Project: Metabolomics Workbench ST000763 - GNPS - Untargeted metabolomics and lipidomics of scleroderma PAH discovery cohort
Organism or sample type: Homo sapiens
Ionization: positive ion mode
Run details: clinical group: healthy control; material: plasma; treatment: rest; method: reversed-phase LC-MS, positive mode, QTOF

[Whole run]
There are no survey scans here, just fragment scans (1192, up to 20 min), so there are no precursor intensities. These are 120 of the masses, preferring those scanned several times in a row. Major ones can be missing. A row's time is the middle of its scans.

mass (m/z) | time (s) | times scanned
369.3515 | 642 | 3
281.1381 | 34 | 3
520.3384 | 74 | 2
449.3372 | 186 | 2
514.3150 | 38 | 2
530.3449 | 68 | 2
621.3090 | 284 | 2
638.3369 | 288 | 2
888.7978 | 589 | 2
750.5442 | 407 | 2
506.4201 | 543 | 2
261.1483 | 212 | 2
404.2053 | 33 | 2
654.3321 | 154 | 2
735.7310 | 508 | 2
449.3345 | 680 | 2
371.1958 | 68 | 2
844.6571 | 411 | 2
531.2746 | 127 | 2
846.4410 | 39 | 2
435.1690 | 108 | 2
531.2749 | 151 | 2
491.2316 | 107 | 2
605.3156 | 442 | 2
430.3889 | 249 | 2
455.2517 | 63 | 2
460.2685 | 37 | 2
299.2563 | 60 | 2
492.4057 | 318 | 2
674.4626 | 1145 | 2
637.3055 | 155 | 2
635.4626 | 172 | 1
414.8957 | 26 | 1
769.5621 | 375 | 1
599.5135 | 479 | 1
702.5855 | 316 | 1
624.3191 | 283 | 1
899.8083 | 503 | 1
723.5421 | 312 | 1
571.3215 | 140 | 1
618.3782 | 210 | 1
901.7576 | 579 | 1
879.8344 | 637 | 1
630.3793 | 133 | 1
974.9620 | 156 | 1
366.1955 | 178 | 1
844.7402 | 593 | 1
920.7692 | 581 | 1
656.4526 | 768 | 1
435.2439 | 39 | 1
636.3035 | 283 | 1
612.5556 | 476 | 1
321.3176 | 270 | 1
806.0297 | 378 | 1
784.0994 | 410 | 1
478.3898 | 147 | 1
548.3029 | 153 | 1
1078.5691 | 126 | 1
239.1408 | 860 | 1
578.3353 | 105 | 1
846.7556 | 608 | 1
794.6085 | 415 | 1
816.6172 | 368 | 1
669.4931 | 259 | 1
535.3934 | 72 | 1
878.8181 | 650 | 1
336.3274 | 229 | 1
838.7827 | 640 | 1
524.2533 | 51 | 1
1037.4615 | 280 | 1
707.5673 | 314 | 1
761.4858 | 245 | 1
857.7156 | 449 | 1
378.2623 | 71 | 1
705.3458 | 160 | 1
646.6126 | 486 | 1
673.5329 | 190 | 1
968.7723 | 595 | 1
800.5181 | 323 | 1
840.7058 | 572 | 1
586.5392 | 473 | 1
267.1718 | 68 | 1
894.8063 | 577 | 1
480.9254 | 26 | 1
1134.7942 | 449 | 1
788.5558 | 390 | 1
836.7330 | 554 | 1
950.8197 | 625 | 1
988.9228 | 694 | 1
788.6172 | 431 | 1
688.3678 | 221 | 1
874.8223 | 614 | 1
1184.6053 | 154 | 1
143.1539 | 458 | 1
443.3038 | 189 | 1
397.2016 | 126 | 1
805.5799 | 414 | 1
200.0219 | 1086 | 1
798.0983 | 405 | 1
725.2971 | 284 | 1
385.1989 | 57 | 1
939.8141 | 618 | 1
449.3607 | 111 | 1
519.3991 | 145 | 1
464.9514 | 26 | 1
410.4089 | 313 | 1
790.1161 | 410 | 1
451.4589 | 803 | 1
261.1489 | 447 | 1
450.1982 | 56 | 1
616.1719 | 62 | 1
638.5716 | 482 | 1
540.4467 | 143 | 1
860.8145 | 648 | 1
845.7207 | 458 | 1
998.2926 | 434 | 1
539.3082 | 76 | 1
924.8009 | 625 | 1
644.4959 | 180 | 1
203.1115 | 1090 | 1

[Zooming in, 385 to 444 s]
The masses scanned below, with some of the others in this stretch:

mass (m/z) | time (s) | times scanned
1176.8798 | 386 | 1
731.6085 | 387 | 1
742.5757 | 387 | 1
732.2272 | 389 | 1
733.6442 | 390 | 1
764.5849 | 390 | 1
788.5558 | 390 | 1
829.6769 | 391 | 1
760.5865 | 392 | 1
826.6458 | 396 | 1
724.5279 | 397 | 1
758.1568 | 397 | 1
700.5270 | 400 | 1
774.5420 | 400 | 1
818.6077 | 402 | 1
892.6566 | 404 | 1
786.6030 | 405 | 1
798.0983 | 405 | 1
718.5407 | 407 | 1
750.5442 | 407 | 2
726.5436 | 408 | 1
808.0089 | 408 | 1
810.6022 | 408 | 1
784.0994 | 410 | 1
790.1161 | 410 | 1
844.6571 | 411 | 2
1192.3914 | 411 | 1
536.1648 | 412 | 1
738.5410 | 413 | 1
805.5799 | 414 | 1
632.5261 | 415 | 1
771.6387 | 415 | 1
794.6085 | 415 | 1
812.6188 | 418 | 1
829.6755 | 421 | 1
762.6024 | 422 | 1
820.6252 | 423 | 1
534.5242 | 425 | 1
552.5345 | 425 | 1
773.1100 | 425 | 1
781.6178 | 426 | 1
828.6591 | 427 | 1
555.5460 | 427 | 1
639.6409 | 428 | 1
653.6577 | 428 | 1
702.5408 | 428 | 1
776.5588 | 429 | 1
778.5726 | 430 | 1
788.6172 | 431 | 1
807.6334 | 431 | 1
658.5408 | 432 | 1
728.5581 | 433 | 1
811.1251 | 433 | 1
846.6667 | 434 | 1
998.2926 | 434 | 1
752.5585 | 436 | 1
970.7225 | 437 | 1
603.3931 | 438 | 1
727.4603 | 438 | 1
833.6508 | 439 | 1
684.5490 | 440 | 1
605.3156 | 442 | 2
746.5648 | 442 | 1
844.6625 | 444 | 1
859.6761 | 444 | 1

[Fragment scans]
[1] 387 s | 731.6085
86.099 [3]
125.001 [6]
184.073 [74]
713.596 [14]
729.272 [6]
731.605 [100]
sphingomyelin; SM 36:1;O2; C41H83N2O6P; [M+H]+.
Peak assignments: 731.605: C41H84N2O6P+ precursor | 713.596: C41H82N2O5P+ loss of H2O | 184.073: C5H15NO4P+ | 125.001: C2H6O4P+

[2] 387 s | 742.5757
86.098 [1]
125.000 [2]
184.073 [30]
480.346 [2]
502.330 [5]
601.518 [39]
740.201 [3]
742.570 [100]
[M+H]+ of PC O-34:3, C42H80NO7P (rule-based lipid annotation).
Peak assignments: 742.570: C42H81NO7P+ precursor | 601.518: C39H69O4+ | 502.330: C26H49NO6P+ | 480.346: C24H51NO6P+ | 184.073: C5H15NO4P+ | 125.000: C2H6O4P+

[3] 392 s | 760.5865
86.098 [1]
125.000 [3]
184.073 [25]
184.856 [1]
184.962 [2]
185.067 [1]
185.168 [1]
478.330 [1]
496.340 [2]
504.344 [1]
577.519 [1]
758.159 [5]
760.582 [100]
Fragments are those of a phosphatidylcholine. Mass fits PC 34:1, C42H82NO8P, as [M+H]+.
Peak assignments: 760.582: C42H83NO8P+ precursor | 496.340: C24H51NO7P+ | 184.073: C5H15NO4P+ | 125.000: C2H6O4P+

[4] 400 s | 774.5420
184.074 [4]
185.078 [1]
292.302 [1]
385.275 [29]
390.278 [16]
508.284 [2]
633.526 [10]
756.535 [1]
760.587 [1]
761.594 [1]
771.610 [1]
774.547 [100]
Composition C45H77NO7P+; not identified further. Class: Glycerophospholipids.
Peak assignments: 774.547: C45H77NO7P+ precursor | 633.526: C43H69O3+ | 508.284: C27H43NO6P+ | 184.074: C5H15NO4P+

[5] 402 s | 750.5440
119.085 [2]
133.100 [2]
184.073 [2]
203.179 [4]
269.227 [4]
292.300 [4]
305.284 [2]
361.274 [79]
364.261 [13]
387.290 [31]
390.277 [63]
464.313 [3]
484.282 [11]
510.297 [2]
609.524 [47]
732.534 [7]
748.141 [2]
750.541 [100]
C43H77NO7P+; most likely C43H76NO7P as [M+H]+. No structure assigned. Class: Glycerophospholipids.
Peak assignments: 750.541: C43H77NO7P+ precursor | 732.534: C43H75NO6P+ loss of H2O | 484.282: C25H43NO6P+ | 464.313: C23H47NO6P+ | 390.277: C20H41NO4P+ | 387.290: C25H39O3+ | 364.261: C18H39NO4P+ | 361.274: C23H37O3+ | 292.300: C20H38N+ | 269.227: C20H29+ | 203.179: C15H23+

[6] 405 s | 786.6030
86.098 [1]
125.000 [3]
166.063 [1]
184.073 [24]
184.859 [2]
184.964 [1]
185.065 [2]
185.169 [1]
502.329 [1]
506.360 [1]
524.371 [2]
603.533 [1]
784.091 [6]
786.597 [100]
phosphatidylcholine; PC 36:2; C44H84NO8P; [M+H]+.
Peak assignments: 786.597: C44H85NO8P+ precursor | 524.371: C26H55NO7P+ | 184.073: C5H15NO4P+ | 125.000: C2H6O4P+

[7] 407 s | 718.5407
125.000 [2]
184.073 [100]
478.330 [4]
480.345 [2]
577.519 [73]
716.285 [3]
Composition C39H77NO8P+; not identified further. Class: Glycerophospholipids.
Peak assignments: 577.519: C37H69O4+ | 478.330: C24H49NO6P+ | 184.073: C5H15NO4P+

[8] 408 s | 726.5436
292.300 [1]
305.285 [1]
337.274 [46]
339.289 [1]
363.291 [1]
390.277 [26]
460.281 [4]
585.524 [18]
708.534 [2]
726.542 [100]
[M+H]+ of PE O-36:4, C41H76NO7P.
Peak assignments: 726.542: C41H77NO7P+ precursor | 585.524: C39H69O3+ | 460.281: C23H43NO6P+ | 390.277: C20H41NO4P+ | 337.274: C21H37O3+

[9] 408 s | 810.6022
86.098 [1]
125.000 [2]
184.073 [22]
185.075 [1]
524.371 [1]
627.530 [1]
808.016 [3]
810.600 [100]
[M+H]+ of PC 38:4, C46H84NO8P (rule-based lipid annotation).
Peak assignments: 810.600: C46H85NO8P+ precursor | 524.371: C26H55NO7P+ | 184.073: C5H15NO4P+ | 125.000: C2H6O4P+

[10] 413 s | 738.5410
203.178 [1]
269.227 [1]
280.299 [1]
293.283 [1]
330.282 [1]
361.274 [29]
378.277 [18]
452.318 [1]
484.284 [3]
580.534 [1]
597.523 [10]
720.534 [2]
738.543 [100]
C42H77NO7P+; most likely C42H76NO7P as [M+H]+. No structure assigned.
Peak assignments: 738.543: C42H77NO7P+ precursor | 720.534: C42H75NO6P+ loss of H2O | 597.523: C40H69O3+ | 484.284: C25H43NO6P+ | 378.277: C19H41NO4P+ | 361.274: C23H37O3+ | 293.283: C20H37O+ | 269.227: C20H29+

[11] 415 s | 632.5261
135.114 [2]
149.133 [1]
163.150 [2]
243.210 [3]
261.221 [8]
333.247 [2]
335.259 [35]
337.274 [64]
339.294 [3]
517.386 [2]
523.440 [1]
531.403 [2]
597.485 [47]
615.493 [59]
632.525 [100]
The fragments point to diacylglycerol: DG 18:2_18:3, C39H66O5, [M+NH4]+.
Peak assignments: 632.525: C39H70NO5+ precursor | 337.274: C21H37O3+ | 335.259: C21H35O3+ | 261.221: C18H29O+ | 243.210: C18H27+

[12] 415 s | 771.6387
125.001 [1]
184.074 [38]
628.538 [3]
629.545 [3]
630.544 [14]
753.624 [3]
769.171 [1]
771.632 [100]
SM 39:2;O2, C44H87N2O6P, [M+H]+; sphingomyelin by its class-specific fragments.
Peak assignments: 771.632: C44H88N2O6P+ precursor | 753.624: C44H86N2O5P+ loss of H2O | 184.074: C5H15NO4P+

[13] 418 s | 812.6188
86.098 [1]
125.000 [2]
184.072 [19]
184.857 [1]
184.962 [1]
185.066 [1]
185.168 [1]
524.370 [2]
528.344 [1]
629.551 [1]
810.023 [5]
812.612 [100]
Lipid: PC 38:3 (C46H86NO8P, [M+H]+).
Peak assignments: 812.612: C46H87NO8P+ precursor | 524.370: C26H55NO7P+ | 125.000: C2H6O4P+

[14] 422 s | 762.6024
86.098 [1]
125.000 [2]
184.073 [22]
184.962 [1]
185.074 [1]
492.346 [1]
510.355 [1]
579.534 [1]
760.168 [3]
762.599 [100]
[M+H]+ of PC 34:0, C42H84NO8P (rule-based lipid annotation).
Peak assignments: 762.599: C42H85NO8P+ precursor | 510.355: C25H53NO7P+ | 184.073: C5H15NO4P+ | 125.000: C2H6O4P+

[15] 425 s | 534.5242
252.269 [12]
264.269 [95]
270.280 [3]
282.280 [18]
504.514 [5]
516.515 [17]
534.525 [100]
Composition C35H68NO2+; not identified further. Class: Sphingolipids.
Peak assignments: 534.525: C35H68NO2+ precursor | 516.515: C35H66NO+ loss of H2O | 504.514: C34H66NO+ loss of CH2O | 282.280: C18H36NO+ | 264.269: C18H34N+ | 252.269: C17H34N+

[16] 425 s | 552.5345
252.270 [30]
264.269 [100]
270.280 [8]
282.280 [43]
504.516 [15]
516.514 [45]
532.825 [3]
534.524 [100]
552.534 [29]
The fragments point to ceramide: Cer 18:1;O2/17:0, C35H69NO3, [M+H]+.
Peak assignments: 552.534: C35H70NO3+ precursor | 534.524: C35H68NO2+ loss of H2O | 516.514: C35H66NO+ loss of 2 H2O | 504.516: C34H66NO+ loss of CH4O2 | 282.280: C18H36NO+ | 270.280: C17H36NO+ | 264.269: C18H34N+ | 252.270: C17H34N+

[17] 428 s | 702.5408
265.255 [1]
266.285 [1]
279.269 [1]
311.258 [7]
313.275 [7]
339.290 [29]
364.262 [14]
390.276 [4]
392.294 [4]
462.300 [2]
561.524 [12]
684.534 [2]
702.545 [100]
C39H77NO7P+; most likely C39H76NO7P as [M+H]+. No structure assigned. Class: Glycerophospholipids.
Peak assignments: 702.545: C39H77NO7P+ precursor | 684.534: C39H75NO6P+ loss of H2O | 561.524: C37H69O3+ | 462.300: C23H45NO6P+ | 392.294: C20H43NO4P+ | 390.276: C20H41NO4P+ | 339.290: C21H39O3+ | 313.275: C19H37O3+ | 311.258: C19H35O3+ | 279.269: C19H35O+

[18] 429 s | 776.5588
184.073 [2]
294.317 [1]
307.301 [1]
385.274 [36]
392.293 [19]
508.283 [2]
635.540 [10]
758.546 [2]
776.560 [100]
Composition C45H79NO7P+; not identified further. Class: Glycerophospholipids.
Peak assignments: 776.560: C45H79NO7P+ precursor | 758.546: C45H77NO6P+ loss of H2O | 508.283: C27H43NO6P+ | 392.293: C20H43NO4P+ | 184.073: C5H15NO4P+

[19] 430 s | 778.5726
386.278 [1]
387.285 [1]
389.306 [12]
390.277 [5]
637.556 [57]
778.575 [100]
Composition C45H81NO7P+; not identified further. Class: Glycerophospholipids.
Peak assignments: 778.575: C45H81NO7P+ precursor | 637.556: C43H73O3+ | 390.277: C20H41NO4P+ | 389.306: C25H41O3+

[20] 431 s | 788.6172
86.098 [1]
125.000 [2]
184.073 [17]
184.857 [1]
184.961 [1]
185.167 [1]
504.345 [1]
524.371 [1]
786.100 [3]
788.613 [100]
Level 3: PC 36:1 | C44H86NO8P | [M+H]+.
Peak assignments: 788.613: C44H87NO8P+ precursor | 524.371: C26H55NO7P+ | 184.073: C5H15NO4P+ | 125.000: C2H6O4P+

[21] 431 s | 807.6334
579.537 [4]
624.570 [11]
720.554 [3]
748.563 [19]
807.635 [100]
[M+Na]+ of SM 40:2;O2, C45H89N2O6P.
Peak assignments: 807.635: C45H89N2NaO6P+ precursor | 748.563: C42H80NNaO6P+ loss of C3H9N

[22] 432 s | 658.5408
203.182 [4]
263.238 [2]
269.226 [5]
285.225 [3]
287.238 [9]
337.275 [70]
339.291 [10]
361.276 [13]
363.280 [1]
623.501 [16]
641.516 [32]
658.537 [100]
Fragments are those of a diacylglycerol. Mass fits DG 18:2_20:4, C41H68O5, as [M+NH4]+.
Peak assignments: 658.537: C41H72NO5+ precursor | 641.516: C41H69O5+ loss of NH3 | 623.501: C41H67O4+ loss of H2O + NH3 | 361.276: C23H37O3+ | 339.291: C21H39O3+ | 337.275: C21H37O3+ | 287.238: C20H31O+ | 269.226: C20H29+

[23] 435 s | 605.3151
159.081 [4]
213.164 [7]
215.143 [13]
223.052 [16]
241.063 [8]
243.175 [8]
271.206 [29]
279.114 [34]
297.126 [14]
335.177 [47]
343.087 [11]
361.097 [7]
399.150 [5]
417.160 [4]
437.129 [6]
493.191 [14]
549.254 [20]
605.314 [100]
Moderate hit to Bis (2,4-di-tert-butylphenyl) pentaerythritol diphosphite, CC(C)(C)c1ccc(OP2OCC3(CO2)COP(Oc2ccc(C(C)(C)C)cc2C(C)(C)C)OC3)c(C(C)(C)C)c1; C33H50O6P2 as [M+H]+. The formula is firmer than the structure.
Peak assignments: 605.314: C33H51O6P2+ precursor | 271.206: C19H27O+ | 243.175: C17H23O+ | 223.052: C11H12O3P+ | 215.143: C15H19O+ | 213.164: C16H21+ | 159.081: C11H11O+

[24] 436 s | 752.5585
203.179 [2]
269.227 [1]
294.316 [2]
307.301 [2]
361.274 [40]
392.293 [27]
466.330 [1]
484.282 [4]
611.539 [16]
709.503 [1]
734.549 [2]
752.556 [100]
[M+H]+ of PE O-38:5, C43H78NO7P.
Peak assignments: 752.556: C43H79NO7P+ precursor | 734.549: C43H77NO6P+ loss of H2O | 611.539: C41H71O3+ | 484.282: C25H43NO6P+ | 392.293: C20H43NO4P+ | 361.274: C23H37O3+ | 307.301: C21H39O+

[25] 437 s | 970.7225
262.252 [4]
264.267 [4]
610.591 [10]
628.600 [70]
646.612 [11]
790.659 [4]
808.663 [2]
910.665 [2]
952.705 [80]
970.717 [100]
C54H100NO13+; most likely C54H99NO13 as [M+H]+. No structure assigned.
Peak assignments: 970.717: C54H100NO13+ precursor | 952.705: C54H98NO12+ loss of H2O | 790.659: C48H88NO7+ | 646.612: C42H80NO3+ | 262.252: C18H32N+

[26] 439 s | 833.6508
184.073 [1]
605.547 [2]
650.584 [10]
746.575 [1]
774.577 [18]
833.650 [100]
[M+Na]+ of SM 42:3;O2, C47H91N2O6P.
Peak assignments: 833.650: C47H91N2NaO6P+ precursor | 774.577: C44H82NNaO6P+ loss of C3H9N

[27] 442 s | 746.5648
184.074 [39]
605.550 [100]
Composition C41H81NO8P+; not identified further.
Peak assignments: 605.550: C39H73O4+ | 184.074: C5H15NO4P+

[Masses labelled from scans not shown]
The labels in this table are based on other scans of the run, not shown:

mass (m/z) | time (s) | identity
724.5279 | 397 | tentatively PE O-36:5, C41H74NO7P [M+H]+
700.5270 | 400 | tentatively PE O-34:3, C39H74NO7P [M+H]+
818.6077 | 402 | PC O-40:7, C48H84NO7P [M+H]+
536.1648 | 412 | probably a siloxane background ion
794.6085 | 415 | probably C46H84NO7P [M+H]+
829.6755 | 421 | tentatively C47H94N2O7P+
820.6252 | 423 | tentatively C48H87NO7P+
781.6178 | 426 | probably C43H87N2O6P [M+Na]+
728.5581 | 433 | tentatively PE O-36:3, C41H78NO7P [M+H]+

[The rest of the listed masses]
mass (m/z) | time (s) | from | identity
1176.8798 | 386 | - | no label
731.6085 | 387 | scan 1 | SM 36:1;O2, C41H83N2O6P [M+H]+
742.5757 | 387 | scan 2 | PC O-34:3, C42H80NO7P [M+H]+
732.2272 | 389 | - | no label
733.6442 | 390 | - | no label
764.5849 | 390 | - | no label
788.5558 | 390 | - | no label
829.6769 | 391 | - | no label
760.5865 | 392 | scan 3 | PC 34:1, C42H82NO8P [M+H]+
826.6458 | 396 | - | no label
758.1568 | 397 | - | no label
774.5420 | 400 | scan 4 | C45H77NO7P+
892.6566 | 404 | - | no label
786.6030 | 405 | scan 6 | PC 36:2, C44H84NO8P [M+H]+
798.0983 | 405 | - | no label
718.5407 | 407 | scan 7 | C39H77NO8P+
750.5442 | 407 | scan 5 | probably C43H76NO7P [M+H]+
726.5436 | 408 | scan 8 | PE O-36:4, C41H76NO7P [M+H]+
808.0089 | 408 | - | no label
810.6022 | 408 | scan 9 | PC 38:4, C46H84NO8P [M+H]+
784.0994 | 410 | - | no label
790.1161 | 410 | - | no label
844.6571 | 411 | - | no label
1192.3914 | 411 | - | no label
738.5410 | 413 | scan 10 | probably C42H76NO7P [M+H]+
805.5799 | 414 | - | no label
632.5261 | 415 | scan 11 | DG 18:2_18:3, C39H66O5 [M+NH4]+
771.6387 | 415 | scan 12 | SM 39:2;O2, C44H87N2O6P [M+H]+
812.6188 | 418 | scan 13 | PC 38:3, C46H86NO8P [M+H]+
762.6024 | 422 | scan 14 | PC 34:0, C42H84NO8P [M+H]+
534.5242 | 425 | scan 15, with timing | probably [M+H-H2O]+ of the molecule that gives 552.5345 (Cer 18:1;O2/17:0)
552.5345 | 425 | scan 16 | Cer 18:1;O2/17:0, C35H69NO3 [M+H]+
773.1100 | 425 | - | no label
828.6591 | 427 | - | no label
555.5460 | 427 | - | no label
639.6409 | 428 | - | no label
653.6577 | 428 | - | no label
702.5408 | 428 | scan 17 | probably C39H76NO7P [M+H]+
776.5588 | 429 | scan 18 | C45H79NO7P+
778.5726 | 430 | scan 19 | C45H81NO7P+
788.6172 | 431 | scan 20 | PC 36:1, C44H86NO8P [M+H]+
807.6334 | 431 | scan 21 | SM 40:2;O2, C45H89N2O6P [M+Na]+
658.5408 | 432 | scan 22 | DG 18:2_20:4, C41H68O5 [M+NH4]+
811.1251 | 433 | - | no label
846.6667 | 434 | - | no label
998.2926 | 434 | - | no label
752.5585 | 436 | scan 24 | PE O-38:5, C43H78NO7P [M+H]+
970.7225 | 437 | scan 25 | probably C54H99NO13 [M+H]+
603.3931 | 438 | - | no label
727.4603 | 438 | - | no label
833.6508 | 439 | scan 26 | SM 42:3;O2, C47H91N2O6P [M+Na]+
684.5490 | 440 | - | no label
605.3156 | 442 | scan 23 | tentatively Bis (2,4-di-tert-butylphenyl) pentaerythritol diphosphite or an isomer, C33H50O6P2 [M+H]+, usually a lab contaminant
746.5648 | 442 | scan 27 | C41H81NO8P+
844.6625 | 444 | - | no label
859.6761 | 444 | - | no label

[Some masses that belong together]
- At 425 s, 2 masses probably come from one molecule, Cer 18:1;O2/17:0 (C35H69NO3): 552.5345 [M+H]+ and 534.5242 [M+H-H2O]+.